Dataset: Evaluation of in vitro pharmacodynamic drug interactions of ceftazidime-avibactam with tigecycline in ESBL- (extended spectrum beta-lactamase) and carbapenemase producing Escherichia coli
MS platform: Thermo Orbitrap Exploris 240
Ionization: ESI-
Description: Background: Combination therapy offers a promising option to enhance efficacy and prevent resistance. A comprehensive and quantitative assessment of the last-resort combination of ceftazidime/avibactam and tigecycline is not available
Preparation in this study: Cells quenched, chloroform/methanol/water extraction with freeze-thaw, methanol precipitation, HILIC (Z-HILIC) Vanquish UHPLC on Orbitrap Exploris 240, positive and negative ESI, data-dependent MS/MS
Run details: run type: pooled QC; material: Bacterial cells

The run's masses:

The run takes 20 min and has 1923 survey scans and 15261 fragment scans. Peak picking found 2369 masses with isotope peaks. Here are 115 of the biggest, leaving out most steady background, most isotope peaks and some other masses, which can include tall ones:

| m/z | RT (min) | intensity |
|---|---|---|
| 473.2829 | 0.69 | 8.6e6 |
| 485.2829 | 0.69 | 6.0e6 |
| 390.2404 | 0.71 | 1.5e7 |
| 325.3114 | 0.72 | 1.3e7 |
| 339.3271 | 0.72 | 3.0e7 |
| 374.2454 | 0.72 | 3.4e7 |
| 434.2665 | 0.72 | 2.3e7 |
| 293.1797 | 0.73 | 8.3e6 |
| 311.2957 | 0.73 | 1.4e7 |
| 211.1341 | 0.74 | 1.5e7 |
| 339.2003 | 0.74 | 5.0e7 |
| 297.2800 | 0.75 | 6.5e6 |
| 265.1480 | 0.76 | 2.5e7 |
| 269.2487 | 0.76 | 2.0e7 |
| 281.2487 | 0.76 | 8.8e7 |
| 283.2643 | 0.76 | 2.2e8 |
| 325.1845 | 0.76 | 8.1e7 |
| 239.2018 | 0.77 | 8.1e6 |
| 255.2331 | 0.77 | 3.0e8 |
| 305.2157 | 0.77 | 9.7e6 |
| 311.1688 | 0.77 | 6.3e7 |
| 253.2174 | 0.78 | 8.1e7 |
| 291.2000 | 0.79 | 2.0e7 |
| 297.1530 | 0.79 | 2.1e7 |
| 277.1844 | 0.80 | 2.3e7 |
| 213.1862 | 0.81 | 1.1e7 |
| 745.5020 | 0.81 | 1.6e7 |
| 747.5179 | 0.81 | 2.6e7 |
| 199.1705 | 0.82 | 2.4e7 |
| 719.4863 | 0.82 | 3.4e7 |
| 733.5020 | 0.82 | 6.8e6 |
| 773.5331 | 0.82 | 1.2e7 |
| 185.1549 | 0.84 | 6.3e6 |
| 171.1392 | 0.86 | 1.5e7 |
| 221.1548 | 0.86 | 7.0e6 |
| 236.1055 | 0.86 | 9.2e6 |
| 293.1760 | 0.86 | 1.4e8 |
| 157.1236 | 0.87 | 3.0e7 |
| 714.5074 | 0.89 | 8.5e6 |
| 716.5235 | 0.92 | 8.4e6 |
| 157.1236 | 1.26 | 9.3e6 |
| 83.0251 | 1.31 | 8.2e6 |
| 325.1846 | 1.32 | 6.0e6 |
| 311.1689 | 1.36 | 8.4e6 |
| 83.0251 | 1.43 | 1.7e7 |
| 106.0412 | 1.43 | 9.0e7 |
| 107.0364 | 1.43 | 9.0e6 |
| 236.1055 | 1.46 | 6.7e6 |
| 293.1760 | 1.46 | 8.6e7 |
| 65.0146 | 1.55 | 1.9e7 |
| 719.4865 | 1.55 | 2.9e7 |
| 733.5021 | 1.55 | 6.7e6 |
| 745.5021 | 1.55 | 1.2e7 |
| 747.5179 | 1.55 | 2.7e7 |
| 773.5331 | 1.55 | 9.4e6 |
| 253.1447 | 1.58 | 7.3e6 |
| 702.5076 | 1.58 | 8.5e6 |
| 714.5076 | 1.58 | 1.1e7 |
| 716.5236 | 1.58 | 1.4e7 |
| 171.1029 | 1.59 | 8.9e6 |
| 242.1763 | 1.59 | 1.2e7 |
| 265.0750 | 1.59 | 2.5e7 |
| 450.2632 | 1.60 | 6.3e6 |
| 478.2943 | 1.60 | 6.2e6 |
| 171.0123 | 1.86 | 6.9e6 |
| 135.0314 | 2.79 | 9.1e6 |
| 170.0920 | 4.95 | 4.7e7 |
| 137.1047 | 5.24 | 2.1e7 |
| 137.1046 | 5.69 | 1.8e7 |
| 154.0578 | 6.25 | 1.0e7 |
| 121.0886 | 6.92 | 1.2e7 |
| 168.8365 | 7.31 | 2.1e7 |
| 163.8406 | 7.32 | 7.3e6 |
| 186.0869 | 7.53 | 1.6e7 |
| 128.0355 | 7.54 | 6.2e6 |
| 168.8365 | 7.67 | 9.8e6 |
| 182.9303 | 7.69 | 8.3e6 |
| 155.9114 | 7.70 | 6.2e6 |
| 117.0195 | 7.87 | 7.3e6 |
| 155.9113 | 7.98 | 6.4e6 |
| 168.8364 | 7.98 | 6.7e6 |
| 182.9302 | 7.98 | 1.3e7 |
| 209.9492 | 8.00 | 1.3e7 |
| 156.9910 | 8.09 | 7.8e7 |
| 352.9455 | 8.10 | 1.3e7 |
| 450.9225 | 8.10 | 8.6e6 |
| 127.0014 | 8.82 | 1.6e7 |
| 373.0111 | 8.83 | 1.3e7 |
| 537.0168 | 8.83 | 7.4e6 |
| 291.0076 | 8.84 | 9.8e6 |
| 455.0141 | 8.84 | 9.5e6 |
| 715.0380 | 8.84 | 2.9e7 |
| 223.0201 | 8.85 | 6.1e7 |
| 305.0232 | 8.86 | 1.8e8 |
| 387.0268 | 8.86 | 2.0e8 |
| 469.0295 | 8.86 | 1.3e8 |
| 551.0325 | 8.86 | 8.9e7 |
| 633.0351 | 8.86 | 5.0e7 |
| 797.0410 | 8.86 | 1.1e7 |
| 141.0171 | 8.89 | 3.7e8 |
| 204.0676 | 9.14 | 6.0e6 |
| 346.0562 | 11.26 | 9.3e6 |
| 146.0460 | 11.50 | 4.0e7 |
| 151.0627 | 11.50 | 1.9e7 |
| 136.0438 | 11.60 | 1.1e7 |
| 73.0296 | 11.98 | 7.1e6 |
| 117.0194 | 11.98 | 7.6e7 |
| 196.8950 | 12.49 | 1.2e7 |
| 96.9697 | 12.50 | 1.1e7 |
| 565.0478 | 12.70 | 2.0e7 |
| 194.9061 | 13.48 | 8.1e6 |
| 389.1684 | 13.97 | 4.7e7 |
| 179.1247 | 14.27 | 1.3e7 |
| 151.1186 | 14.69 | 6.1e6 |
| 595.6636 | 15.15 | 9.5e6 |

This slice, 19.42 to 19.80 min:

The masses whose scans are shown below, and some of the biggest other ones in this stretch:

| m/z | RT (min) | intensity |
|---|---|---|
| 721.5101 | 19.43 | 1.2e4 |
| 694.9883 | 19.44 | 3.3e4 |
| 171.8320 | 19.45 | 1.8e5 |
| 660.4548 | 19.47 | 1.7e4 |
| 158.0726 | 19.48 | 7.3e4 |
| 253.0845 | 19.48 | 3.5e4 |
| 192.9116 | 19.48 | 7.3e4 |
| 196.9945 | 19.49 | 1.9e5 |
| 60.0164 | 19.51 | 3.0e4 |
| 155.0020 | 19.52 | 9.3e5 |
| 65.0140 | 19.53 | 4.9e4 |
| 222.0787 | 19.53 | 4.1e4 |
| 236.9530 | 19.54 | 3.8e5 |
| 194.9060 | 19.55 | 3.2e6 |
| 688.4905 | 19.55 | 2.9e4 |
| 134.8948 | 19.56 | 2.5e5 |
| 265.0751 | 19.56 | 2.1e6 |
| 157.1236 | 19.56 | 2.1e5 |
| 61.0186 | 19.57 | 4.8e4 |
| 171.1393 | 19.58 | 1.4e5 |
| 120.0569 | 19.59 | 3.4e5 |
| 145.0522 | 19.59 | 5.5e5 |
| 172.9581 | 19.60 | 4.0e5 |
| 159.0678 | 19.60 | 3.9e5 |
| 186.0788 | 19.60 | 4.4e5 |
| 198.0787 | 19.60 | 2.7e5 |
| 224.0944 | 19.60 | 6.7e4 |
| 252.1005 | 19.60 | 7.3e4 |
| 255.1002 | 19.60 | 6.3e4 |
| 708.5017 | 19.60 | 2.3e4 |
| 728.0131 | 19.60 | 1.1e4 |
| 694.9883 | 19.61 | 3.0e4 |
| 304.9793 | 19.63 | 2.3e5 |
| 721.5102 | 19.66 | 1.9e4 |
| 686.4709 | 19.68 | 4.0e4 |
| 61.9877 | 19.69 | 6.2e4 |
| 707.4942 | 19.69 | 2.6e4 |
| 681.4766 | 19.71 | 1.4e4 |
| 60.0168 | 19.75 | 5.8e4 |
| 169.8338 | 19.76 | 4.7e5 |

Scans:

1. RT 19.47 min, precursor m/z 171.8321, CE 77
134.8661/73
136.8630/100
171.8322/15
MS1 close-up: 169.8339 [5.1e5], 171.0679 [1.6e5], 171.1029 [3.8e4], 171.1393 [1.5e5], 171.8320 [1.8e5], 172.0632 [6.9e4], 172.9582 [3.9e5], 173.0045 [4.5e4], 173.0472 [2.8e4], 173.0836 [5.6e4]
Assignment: Likely inorganic or metal-containing ion. A better scan would help confirm this.

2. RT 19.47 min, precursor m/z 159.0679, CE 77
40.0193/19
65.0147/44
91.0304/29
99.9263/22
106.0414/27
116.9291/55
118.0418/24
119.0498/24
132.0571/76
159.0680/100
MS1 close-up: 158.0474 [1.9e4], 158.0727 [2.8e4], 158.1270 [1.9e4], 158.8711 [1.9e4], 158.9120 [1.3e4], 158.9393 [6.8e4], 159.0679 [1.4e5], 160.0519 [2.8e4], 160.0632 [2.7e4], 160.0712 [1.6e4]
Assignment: C8H7N4-; most likely C8H8N4 as [M-H]-. No structure assigned.
Peak assignments: 159.0680 C8H7N4- precursor; 132.0571 C7H6N3- (loss of HCN); 119.0498 C6H5N3-•; 118.0418 C6H4N3- (loss of C2H3N); 106.0414 C5H4N3- (loss of C3H3N); 91.0304 C5H3N2- (loss of C3H4N2); 65.0147 C3HN2- (loss of C5H6N2); 40.0193 C2H2N-

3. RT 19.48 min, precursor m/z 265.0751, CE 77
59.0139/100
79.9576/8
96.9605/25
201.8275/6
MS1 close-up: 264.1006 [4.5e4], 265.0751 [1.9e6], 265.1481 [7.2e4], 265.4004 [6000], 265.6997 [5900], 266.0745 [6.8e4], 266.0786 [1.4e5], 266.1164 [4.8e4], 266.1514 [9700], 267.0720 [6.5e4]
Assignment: Composition C10H17O6S-; not identified further. A better scan would help confirm this.
Peak assignments: 96.9605 HO4S-; 59.0139 C2H3O2-

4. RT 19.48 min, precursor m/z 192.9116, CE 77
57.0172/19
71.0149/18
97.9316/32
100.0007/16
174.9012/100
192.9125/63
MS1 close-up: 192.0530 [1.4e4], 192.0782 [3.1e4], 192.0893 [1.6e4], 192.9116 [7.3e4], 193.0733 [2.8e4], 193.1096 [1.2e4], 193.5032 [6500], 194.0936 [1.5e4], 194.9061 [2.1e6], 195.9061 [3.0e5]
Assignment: Likely inorganic or metal-containing ion. A better scan would help confirm this.

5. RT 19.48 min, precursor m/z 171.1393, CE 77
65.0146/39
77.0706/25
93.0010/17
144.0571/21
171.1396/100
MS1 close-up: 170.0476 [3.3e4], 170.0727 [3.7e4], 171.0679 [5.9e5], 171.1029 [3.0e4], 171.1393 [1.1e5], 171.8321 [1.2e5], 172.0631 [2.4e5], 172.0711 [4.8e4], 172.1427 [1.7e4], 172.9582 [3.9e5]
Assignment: Composition C10H19O2-; not identified further. The spectrum may be mixed.

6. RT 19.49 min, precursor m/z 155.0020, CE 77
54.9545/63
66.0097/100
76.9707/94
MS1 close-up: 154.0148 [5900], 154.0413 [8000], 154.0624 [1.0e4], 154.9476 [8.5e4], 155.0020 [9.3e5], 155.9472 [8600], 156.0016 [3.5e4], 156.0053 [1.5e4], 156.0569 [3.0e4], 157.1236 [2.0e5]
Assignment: Best ion formula, uncertain: C3H7O5S-. A better scan would help confirm this.

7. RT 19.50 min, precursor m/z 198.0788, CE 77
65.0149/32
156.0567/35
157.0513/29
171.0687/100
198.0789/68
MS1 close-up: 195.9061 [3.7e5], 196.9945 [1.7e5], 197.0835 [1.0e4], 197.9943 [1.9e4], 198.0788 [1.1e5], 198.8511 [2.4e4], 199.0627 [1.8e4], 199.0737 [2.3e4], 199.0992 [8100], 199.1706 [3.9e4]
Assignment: Best ion formula, uncertain: C10H8N5-. A better scan would help confirm this.
Peak assignments: 198.0789 C10H8N5- precursor; 171.0687 C9H7N4- (loss of HCN); 157.0513 C8H5N4- (loss of C2H3N); 156.0567 C9H6N3- (loss of CH2N2); 65.0149 C3HN2-

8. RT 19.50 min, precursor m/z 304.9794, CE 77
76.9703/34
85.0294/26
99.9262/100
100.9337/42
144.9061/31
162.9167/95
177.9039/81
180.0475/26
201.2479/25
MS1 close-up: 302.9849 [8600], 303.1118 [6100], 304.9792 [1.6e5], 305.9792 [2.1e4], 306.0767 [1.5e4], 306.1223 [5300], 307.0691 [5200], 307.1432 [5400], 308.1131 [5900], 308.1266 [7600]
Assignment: Likely inorganic or metal-containing ion.

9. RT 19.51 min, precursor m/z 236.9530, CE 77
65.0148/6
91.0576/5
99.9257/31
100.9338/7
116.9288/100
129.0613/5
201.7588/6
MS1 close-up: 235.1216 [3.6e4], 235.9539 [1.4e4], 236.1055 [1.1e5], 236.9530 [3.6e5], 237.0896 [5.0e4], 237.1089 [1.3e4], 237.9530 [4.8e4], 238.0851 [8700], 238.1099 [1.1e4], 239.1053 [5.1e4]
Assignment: Likely inorganic or metal-containing ion. A better scan would help confirm this.

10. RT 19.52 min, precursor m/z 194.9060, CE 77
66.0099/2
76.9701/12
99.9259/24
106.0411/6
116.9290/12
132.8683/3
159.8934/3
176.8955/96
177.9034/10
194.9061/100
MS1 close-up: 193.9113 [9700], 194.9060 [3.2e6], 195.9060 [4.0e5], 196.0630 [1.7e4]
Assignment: Likely inorganic or metal-containing ion.

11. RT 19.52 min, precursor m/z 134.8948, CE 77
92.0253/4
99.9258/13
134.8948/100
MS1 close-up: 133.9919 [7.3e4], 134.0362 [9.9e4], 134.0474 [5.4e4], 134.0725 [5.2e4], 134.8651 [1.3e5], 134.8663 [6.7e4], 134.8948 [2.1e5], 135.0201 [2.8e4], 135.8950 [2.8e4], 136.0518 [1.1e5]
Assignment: Likely inorganic or metal-containing ion. A better scan would help confirm this. The spectrum may be mixed.

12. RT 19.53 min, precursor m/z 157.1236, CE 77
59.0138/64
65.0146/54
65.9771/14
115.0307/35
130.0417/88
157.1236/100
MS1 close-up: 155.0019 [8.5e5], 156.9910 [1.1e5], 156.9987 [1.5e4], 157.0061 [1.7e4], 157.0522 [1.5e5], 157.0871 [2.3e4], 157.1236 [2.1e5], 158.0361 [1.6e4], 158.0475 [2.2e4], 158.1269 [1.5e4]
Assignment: C9H17O2-; most likely C9H18O2 as [M-H]-. No structure assigned. The spectrum may be mixed.

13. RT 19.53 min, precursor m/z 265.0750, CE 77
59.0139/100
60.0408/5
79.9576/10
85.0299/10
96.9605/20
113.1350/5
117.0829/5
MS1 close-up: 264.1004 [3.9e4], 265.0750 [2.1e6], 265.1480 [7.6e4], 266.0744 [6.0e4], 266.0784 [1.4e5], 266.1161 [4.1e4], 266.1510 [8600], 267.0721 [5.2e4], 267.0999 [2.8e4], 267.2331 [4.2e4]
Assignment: Composition C10H17O6S-; not identified further. A better scan would help confirm this.
Peak assignments: 96.9605 HO4S-; 85.0299 C4H5O2-; 59.0139 C2H3O2-

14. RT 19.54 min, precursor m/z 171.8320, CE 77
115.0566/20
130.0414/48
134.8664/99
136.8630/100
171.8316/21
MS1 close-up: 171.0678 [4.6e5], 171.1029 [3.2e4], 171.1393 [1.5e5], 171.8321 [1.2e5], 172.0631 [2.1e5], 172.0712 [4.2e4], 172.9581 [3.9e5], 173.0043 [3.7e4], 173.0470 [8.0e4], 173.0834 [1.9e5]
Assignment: Likely inorganic or metal-containing ion. A better scan would help confirm this. The spectrum may be mixed.

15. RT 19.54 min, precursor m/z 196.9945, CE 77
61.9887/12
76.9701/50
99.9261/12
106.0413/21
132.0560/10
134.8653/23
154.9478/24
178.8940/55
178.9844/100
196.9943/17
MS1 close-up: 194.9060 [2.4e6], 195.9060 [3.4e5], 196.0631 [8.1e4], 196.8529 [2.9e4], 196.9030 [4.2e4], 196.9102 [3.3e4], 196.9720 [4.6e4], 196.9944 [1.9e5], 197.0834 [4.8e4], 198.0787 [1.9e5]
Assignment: Likely inorganic or metal-containing ion. The spectrum may be mixed.

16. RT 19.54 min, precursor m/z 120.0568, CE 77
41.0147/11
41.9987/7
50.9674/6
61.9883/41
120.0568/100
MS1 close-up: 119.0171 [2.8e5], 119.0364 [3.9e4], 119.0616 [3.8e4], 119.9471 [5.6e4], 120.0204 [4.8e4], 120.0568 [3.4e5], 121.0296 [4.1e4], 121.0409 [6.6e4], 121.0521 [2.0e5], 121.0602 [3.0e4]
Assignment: Composition C6H6N3-; not identified further. A better scan would help confirm this.

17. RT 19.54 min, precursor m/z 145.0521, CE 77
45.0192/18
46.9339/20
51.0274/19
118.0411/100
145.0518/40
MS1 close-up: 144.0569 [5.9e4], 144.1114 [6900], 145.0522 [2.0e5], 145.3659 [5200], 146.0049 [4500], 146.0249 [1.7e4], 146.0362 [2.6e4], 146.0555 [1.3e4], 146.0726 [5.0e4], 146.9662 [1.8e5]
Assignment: C7H5N4-; most likely C7H6N4 as [M-H]-. No structure assigned.
Peak assignments: 145.0518 C7H5N4- precursor; 118.0411 C6H4N3- (loss of HCN)

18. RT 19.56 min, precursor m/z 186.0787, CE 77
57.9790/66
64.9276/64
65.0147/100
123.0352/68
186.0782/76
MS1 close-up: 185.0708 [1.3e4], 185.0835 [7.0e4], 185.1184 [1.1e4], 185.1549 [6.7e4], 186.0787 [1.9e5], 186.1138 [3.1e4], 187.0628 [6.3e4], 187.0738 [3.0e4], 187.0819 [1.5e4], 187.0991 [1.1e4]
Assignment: Best ion formula, uncertain: C9H8N5-. Much of the strong signal is not assigned to this ion.

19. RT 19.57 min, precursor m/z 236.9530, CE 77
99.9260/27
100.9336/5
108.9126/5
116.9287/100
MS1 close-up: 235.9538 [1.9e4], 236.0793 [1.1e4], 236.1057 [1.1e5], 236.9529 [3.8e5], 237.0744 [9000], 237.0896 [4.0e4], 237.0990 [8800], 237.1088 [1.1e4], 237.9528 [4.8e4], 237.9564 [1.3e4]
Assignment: Likely inorganic or metal-containing ion. A better scan would help confirm this.

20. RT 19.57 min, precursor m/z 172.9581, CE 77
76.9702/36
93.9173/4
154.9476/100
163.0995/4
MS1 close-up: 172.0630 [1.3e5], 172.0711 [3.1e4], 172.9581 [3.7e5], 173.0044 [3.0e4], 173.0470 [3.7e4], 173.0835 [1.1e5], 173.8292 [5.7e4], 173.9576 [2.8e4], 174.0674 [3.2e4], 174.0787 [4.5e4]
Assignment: Likely inorganic or metal-containing ion.

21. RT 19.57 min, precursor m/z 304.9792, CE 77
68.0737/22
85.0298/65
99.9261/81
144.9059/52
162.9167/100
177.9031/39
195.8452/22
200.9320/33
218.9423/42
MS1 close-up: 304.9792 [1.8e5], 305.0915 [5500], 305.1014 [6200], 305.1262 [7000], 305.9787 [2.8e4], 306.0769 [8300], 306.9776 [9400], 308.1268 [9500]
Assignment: Likely inorganic or metal-containing ion.

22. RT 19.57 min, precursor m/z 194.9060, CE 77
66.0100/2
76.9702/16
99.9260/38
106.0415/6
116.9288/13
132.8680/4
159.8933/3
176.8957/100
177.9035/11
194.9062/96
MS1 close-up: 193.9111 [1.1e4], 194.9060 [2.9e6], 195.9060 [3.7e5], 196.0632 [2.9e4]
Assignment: Likely inorganic or metal-containing ion.

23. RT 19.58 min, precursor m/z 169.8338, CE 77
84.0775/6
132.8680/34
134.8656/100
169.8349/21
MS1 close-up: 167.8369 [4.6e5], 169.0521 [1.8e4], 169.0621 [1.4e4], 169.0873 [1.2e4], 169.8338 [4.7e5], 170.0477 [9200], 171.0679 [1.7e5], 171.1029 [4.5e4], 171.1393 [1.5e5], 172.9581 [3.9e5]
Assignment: Likely inorganic or metal-containing ion. A better scan would help confirm this.

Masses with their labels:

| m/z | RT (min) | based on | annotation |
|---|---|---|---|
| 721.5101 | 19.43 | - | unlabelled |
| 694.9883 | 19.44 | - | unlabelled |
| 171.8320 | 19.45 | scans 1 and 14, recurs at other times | probably an inorganic or metal-containing ion (perhaps background, or a peak's tail) |
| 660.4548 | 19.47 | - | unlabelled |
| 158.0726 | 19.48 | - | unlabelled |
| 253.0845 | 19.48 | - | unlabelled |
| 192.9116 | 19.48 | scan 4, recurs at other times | probably an inorganic or metal-containing ion (perhaps background, or a peak's tail) |
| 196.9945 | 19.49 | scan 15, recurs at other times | probably an inorganic or metal-containing ion (perhaps background, or a peak's tail) |
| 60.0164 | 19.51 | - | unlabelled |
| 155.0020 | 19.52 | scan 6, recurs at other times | tentatively C3H7O5S- (perhaps background, or a peak's tail) |
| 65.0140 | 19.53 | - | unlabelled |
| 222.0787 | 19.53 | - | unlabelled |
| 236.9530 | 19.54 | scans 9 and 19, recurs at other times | probably an inorganic or metal-containing ion (perhaps background, or a peak's tail) |
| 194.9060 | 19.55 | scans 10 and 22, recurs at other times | probably an inorganic or metal-containing ion (perhaps background, or a peak's tail) |
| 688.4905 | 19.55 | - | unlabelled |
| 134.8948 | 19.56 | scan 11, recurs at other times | probably an inorganic or metal-containing ion (perhaps background, or a peak's tail) |
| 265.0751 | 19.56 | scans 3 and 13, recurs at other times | probably C10H17O6S- (perhaps background, or a peak's tail) |
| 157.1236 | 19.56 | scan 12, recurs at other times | probably C9H18O2 [M-H]- (the spectrum may be mixed) (perhaps background, or a peak's tail) |
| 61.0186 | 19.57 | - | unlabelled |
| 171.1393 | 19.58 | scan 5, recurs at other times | probably C10H19O2- (the spectrum may be mixed) (perhaps background, or a peak's tail) |
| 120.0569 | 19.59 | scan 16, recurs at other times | probably C6H6N3- (perhaps background, or a peak's tail) |
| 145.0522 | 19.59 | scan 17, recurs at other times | probably C7H6N4 [M-H]- (perhaps background, or a peak's tail) |
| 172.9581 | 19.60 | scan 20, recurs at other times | probably an inorganic or metal-containing ion (perhaps background, or a peak's tail) |
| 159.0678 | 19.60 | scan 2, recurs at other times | probably C8H8N4 [M-H]- (perhaps background, or a peak's tail) |
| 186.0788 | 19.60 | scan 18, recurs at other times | tentatively C9H8N5- (the spectrum may be mixed) (perhaps background, or a peak's tail) |
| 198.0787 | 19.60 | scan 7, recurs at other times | tentatively C10H8N5- (perhaps background, or a peak's tail) |
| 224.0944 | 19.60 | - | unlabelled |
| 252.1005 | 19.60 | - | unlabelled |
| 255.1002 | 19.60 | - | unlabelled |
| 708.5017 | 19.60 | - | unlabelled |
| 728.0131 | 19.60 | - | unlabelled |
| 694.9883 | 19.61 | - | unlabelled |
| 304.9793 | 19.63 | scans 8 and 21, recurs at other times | probably an inorganic or metal-containing ion (perhaps background, or a peak's tail) |
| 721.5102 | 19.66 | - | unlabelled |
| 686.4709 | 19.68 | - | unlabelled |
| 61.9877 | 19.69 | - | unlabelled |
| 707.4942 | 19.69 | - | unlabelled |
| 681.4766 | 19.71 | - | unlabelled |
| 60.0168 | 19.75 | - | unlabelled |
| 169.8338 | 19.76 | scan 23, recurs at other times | probably an inorganic or metal-containing ion (perhaps background, or a peak's tail) |